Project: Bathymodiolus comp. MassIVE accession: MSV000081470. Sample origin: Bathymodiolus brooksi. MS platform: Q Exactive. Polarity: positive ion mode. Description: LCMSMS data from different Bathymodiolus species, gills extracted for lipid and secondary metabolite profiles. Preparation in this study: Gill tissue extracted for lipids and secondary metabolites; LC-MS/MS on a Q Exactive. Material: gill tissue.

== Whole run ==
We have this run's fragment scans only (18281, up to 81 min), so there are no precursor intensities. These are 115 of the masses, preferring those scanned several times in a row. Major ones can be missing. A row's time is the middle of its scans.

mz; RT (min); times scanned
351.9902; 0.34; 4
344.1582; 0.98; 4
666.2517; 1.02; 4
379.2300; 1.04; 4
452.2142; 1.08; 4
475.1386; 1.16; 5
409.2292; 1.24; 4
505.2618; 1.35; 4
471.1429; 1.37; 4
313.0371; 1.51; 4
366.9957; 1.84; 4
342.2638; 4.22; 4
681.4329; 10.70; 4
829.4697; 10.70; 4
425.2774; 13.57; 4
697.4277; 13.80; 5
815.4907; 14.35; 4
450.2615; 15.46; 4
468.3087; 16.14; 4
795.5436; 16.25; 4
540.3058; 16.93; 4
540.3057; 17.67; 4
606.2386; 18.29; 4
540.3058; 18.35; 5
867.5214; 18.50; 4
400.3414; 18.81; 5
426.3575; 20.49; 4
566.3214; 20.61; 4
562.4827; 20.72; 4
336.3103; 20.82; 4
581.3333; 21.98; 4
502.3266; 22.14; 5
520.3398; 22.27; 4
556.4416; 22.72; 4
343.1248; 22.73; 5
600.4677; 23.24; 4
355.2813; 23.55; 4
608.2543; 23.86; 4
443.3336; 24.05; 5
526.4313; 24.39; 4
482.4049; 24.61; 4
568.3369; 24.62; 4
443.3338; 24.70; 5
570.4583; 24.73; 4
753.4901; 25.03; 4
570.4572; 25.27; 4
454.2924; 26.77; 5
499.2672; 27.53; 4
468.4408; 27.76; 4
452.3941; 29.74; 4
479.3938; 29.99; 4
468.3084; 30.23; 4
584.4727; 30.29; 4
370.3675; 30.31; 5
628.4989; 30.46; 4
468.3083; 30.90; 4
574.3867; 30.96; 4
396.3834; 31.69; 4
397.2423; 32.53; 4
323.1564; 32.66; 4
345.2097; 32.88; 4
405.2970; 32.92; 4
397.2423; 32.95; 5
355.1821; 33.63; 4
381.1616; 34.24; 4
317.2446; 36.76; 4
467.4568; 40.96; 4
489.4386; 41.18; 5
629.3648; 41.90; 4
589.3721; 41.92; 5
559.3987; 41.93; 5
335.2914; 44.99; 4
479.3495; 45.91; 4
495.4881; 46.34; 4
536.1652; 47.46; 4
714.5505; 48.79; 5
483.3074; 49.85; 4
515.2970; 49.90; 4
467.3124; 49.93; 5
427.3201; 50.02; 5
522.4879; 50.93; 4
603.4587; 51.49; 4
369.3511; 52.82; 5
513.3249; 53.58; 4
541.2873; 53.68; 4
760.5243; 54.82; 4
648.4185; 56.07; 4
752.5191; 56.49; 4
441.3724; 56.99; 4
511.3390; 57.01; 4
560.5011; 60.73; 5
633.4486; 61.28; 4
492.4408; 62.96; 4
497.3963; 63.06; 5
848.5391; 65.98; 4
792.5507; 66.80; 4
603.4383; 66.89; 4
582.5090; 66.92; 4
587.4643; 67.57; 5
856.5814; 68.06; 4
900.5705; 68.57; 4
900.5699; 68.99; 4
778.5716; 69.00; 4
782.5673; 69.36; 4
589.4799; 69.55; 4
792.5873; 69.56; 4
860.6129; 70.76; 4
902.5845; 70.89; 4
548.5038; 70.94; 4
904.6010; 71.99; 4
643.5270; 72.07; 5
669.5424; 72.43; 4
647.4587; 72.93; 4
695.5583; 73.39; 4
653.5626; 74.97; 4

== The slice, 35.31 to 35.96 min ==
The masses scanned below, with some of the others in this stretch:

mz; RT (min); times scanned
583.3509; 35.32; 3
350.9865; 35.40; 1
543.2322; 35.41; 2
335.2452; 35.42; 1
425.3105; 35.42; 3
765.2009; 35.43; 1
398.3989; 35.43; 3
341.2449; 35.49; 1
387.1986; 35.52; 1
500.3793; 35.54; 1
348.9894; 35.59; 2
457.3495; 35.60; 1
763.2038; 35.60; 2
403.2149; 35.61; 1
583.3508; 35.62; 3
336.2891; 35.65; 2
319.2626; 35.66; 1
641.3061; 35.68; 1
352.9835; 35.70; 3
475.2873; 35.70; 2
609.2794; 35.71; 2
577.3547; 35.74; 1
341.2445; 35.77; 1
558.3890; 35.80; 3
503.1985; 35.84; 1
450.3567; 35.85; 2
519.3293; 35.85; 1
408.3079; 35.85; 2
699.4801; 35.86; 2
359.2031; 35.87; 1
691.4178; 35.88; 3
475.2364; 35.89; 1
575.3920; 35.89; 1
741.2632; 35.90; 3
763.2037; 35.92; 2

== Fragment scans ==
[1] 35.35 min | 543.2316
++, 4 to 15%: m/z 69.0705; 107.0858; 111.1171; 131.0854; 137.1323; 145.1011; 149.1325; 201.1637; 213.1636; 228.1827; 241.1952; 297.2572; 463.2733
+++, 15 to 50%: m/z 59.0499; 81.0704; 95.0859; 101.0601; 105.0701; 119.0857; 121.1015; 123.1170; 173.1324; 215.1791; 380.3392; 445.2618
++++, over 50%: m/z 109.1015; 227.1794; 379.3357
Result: By mass alone: 149.1325 C11H17+, 145.1011 C11H13+, 131.0854 C10H11+, 123.1170 C9H15+, 121.1015 C9H13+, 119.0857 C9H11+, 111.1171 C8H15+, 109.1015 C8H13+, 107.0858 C8H11+, 105.0701 C8H9+, 101.0601 C5H9O2+, 95.0859 C7H11+, 81.0704 C6H9+, 69.0705 C5H9+. Formula: undetermined. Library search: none.

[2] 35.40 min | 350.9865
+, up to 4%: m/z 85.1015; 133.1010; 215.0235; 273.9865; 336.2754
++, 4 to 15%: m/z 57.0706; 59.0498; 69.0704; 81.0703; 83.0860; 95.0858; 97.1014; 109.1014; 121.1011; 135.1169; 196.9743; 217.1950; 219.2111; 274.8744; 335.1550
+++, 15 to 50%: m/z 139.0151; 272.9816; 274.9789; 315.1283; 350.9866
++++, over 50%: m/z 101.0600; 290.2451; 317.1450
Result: By mass alone: 109.1014 C8H13+, 101.0600 C5H9O2+, 97.1014 C7H13+, 83.0860 C6H11+, 81.0703 C6H9+, 69.0704 C5H9+, 59.0498 C3H7O+, 57.0706 C4H9+. Formula: undetermined. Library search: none.

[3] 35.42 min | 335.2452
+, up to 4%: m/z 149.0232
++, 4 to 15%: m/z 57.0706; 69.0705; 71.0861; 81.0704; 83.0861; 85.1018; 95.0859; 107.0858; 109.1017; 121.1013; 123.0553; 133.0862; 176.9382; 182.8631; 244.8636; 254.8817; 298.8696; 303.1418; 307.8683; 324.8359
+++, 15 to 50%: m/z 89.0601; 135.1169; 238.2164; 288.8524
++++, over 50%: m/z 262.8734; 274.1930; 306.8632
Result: By mass alone: 135.1169 C10H15+, 133.0862 C6H13O3+, 123.0553 C6H7N2O+, 121.1013 C9H13+, 109.1017 C8H13+, 107.0858 C8H11+, 95.0859 C7H11+, 89.0601 C4H9O2+, 83.0861 C6H11+, 81.0704 C6H9+, 71.0861 C5H11+, 69.0705 C5H9+. Commonly read as 89.0601 (polyethylene glycol unit), though other structures fit. Formula: undetermined. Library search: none.

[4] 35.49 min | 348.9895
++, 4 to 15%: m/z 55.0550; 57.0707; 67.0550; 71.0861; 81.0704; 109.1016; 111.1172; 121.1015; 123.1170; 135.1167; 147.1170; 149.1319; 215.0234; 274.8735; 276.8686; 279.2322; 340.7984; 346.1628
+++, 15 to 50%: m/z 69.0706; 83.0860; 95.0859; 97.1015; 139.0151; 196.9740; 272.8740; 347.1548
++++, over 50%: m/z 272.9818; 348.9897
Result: Ion C9H18Cl3NaO4P+, likely [M+Na]+ of C9H18Cl3O4P; structure open.

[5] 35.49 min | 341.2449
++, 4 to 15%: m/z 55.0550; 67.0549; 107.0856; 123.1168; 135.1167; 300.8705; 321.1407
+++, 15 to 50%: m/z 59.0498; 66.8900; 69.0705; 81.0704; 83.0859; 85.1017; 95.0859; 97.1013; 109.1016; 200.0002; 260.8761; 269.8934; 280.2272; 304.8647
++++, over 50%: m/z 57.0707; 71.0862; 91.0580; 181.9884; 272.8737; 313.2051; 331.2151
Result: Ion formula probably C21H34NaO2+. This ion alone may not settle the call.

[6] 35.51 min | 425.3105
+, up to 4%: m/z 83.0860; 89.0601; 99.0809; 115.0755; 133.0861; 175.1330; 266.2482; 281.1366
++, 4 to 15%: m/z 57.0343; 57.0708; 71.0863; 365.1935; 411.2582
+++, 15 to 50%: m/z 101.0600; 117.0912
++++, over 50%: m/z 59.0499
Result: [M+H]+ of C21H44O8, probably PPG (7), CC(O)COC(C)COC(C)COC(C)COC(C)COC(C)COC(C)CO. Estimated probability 0.71.
Chance of each structure for C21H44O8 [M+H]+: PPG (7), CC(O)COC(C)COC(C)COC(C)COC(C)COC(C)COC(C)CO 71% | not listed 29%
Annotated peaks: 117.0912 = C6H13O2+ | 101.0600 = C5H9O2+ | 71.0863 = C5H11+ | 59.0499 = C3H7O+ | 57.0708 = C4H9+ | 57.0343 = C3H5O+

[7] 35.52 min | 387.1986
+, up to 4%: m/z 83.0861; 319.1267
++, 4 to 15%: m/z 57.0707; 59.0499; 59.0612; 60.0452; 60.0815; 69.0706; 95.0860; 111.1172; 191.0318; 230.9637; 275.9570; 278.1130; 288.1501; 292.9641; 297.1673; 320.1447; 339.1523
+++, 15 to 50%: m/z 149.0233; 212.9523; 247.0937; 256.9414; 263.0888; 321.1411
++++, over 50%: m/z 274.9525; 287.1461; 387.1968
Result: By mass alone: 149.0233 C8H5O3+, 69.0706 C5H9+. Commonly read as 149.0233 (phthalate), though other structures fit. Formula: undetermined. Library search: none.

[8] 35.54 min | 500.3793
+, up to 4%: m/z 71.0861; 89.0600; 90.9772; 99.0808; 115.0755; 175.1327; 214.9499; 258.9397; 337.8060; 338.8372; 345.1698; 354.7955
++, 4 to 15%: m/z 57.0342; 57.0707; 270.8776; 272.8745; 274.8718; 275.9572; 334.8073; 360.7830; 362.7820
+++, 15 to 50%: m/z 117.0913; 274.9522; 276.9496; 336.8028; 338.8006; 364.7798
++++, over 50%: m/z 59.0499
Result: PPG (8), CC(O)COC(C)COC(C)COC(C)COC(C)COC(C)COC(C)COC(C)CO or a close isomer (C24H50O9, [M+NH4]+). Some main peaks are unassigned, so the spectrum may be mixed.

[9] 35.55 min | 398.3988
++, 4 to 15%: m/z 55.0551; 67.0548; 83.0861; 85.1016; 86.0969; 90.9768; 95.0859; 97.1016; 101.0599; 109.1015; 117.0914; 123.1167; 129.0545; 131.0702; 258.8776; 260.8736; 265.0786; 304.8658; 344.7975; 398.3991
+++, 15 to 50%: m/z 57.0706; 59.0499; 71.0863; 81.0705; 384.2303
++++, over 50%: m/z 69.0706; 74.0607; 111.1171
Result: Ranked ion formulas (unconfirmed): C25H52NO2+ 0.56. If right, neutral C25H51NO2, [M+H]+. Assuming C25H52NO2+: fragments: 123.1167 C9H15+, 117.0914 C6H13O2+, 111.1171 C8H15+, 109.1015 C8H13+, 101.0599 C5H9O2+, 97.1016 C7H13+, 95.0859 C7H11+, 86.0969 C5H12N+, 85.1016 C6H13+, 83.0861 C6H11+, 81.0705 C6H9+, 74.0607 C3H8NO+, 71.0863 C5H11+, 69.0706 C5H9+, 67.0548 C5H7+, 59.0499 C3H7O+, 57.0706 C4H9+, 55.0551 C4H7+. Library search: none.

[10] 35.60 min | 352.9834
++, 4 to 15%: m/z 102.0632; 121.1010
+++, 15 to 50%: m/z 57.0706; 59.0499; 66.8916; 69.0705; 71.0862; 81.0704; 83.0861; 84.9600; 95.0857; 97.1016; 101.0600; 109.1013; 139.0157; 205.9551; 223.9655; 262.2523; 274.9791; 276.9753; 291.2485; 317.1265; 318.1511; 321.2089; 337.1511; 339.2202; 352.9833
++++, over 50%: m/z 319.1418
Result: By mass alone: 109.1013 C8H13+, 101.0600 C5H9O2+, 97.1016 C7H13+, 95.0857 C7H11+, 83.0861 C6H11+, 81.0704 C6H9+, 71.0862 C5H11+, 69.0705 C5H9+, 57.0706 C4H9+. Formula: undetermined. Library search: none.

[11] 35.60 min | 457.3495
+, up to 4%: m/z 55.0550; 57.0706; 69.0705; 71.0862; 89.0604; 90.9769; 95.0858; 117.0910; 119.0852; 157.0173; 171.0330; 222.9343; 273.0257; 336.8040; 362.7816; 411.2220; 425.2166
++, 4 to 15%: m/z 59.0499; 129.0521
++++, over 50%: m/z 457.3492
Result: By mass alone: 117.0910 C6H13O2+, 95.0858 C7H11+, 89.0604 C4H9O2+, 71.0862 C5H11+, 69.0705 C5H9+. Formula: undetermined. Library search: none.

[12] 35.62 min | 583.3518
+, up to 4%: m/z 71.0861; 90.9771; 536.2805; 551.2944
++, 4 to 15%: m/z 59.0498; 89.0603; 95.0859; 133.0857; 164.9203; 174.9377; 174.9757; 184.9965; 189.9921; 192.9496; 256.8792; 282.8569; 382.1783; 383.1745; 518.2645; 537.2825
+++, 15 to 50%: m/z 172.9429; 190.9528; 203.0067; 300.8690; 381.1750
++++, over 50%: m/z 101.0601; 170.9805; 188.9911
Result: By mass alone: 101.0601 C5H9O2+, 89.0603 C4H9O2+. Formula: undetermined. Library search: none.

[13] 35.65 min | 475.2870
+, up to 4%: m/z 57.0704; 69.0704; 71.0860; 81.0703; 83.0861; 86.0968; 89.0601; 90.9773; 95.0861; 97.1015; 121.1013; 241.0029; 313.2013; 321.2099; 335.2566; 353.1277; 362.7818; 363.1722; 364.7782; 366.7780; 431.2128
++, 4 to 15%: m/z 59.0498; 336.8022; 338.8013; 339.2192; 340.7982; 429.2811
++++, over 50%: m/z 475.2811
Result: By mass alone: 121.1013 C9H13+, 97.1015 C7H13+, 95.0861 C7H11+, 89.0601 C4H9O2+, 86.0968 C5H12N+, 83.0861 C6H11+, 81.0703 C6H9+, 71.0860 C5H11+, 69.0704 C5H9+, 59.0498 C3H7O+, 57.0704 C4H9+. Commonly read as 89.0601 (polyethylene glycol unit), 86.0968 (leucine or isoleucine immonium), though other structures fit. Formula: undetermined. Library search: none.

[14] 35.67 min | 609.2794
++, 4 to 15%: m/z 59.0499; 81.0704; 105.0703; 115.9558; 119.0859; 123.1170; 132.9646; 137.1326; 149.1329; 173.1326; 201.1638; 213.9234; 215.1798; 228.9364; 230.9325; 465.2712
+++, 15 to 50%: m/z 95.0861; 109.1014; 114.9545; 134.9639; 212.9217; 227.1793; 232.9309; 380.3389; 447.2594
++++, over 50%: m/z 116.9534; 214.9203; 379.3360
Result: By mass alone: 173.1326 C13H17+, 149.1329 C11H17+, 137.1326 C10H17+, 123.1170 C9H15+, 119.0859 C9H11+, 109.1014 C8H13+, 105.0703 C8H9+, 95.0861 C7H11+, 81.0704 C6H9+. Formula: undetermined. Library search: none.

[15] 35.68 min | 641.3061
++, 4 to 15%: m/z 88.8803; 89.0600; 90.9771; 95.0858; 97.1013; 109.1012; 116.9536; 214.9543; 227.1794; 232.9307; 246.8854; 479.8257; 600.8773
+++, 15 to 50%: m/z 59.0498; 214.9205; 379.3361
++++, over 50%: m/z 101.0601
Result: By mass alone: 109.1012 C8H13+, 101.0601 C5H9O2+, 97.1013 C7H13+, 95.0858 C7H11+, 89.0600 C4H9O2+, 59.0498 C3H7O+. Formula: undetermined. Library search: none.

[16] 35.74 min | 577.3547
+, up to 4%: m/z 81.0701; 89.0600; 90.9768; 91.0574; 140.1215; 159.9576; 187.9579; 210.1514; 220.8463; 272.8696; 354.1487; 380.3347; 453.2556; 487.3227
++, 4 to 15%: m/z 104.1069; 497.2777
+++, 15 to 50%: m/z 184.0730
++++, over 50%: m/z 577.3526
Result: By mass alone: 104.1069 C5H14NO+, 89.0600 C4H9O2+, 81.0701 C6H9+. Commonly read as 104.1069 (choline), though other structures fit. Formula: undetermined. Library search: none.

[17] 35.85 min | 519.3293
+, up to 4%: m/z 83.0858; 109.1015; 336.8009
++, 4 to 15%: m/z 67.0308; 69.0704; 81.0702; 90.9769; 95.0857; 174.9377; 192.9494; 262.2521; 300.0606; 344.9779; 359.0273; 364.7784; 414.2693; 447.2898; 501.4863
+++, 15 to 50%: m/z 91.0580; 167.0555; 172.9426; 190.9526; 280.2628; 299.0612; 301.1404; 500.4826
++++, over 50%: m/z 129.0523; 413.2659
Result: By mass alone: 81.0702 C6H9+, 69.0704 C5H9+. Formula: undetermined. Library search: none.

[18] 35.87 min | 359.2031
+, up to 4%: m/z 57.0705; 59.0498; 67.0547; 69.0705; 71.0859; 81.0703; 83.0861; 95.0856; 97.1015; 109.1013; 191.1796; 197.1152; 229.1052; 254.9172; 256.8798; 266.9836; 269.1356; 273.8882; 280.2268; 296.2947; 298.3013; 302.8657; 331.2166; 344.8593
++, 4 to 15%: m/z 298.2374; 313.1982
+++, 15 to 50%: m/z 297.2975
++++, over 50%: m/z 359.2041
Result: Mass differences fit CH2O2 to 313.1982. By mass alone: 109.1013 C8H13+, 83.0861 C6H11+, 81.0703 C6H9+, 71.0859 C5H11+, 69.0705 C5H9+, 67.0547 C5H7+, 59.0498 C3H7O+, 57.0705 C4H9+. Formula: undetermined. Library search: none.

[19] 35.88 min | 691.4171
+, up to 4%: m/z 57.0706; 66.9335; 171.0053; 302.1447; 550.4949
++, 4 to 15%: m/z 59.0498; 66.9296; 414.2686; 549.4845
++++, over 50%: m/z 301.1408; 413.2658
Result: Ion C40H60NaO8+, likely [M+Na]+ of C40H60O8; structure open.

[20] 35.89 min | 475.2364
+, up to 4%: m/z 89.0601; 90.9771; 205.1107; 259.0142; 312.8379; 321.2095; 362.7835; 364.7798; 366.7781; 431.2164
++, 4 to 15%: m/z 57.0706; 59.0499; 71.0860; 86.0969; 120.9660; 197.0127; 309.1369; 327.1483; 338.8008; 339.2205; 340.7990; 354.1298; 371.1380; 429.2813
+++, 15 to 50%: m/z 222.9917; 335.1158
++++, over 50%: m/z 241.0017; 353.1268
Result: By mass alone: 86.0969 C5H12N+, 71.0860 C5H11+. Formula: undetermined. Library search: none.

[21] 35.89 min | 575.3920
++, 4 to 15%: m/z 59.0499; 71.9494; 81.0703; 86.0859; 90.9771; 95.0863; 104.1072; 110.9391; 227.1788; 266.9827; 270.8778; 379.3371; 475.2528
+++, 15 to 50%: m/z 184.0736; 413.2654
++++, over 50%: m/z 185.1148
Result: By mass alone: 104.1072 C5H14NO+, 95.0863 C7H11+, 81.0703 C6H9+. Formula: undetermined. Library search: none.

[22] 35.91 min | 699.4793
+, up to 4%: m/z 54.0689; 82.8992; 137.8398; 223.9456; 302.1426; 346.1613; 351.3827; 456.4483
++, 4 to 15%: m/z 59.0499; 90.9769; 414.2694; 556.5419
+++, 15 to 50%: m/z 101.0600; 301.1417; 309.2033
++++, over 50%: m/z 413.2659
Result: Ion formula probably C40H68NaO8+.

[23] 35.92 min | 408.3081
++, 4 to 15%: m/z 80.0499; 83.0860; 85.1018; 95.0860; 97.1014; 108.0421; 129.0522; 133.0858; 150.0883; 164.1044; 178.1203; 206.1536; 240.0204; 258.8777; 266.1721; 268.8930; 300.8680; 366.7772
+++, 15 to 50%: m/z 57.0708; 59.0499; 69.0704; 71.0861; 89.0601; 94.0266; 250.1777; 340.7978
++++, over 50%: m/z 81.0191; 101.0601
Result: By mass alone: 133.0858 C6H13O3+, 101.0601 C5H9O2+, 97.1014 C7H13+, 95.0860 C7H11+, 89.0601 C4H9O2+, 85.1018 C6H13+, 83.0860 C6H11+, 80.0499 C5H6N+, 71.0861 C5H11+, 69.0704 C5H9+. Commonly read as 89.0601 (polyethylene glycol unit), though other structures fit. Formula: undetermined. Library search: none.

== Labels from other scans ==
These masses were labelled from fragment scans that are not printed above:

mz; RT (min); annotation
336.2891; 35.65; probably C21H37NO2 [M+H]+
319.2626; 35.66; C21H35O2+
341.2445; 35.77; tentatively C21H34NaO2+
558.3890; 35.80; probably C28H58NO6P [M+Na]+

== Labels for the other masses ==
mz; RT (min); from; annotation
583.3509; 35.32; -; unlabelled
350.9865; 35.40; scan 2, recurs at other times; unlabelled (perhaps background, or a peak's tail)
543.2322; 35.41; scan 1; unlabelled
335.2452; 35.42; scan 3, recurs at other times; unlabelled (perhaps background, or a peak's tail)
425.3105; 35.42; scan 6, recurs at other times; likely PPG (7), C21H44O8 [M+H]+, usually a lab contaminant (perhaps background, or a peak's tail)
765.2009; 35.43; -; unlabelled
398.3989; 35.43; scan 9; unlabelled
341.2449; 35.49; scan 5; tentatively C21H34NaO2+
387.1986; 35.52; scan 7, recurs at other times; unlabelled (perhaps background, or a peak's tail)
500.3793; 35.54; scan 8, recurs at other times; likely PPG (8) or an isomer, C24H50O9 [M+NH4]+ (the spectrum may be mixed), usually a lab contaminant (perhaps background, or a peak's tail)
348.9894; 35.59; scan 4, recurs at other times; probably C9H18Cl3O4P [M+Na]+ (perhaps background, or a peak's tail)
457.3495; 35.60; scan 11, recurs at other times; unlabelled (perhaps background, or a peak's tail)
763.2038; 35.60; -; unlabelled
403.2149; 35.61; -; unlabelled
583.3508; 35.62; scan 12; unlabelled
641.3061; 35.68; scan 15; unlabelled
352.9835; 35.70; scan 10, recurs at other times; unlabelled (perhaps background, or a peak's tail)
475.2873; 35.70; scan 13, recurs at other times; unlabelled (perhaps background, or a peak's tail)
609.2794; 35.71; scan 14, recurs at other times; unlabelled (perhaps background, or a peak's tail)
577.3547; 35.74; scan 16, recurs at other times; unlabelled (perhaps background, or a peak's tail)
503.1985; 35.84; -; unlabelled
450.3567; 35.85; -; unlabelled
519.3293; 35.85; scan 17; unlabelled
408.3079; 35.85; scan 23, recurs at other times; unlabelled (perhaps background, or a peak's tail)
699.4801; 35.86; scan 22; tentatively C40H68NaO8+
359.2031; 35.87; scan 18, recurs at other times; unlabelled (perhaps background, or a peak's tail)
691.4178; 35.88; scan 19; probably C40H60O8 [M+Na]+
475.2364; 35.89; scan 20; unlabelled
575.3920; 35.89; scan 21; unlabelled
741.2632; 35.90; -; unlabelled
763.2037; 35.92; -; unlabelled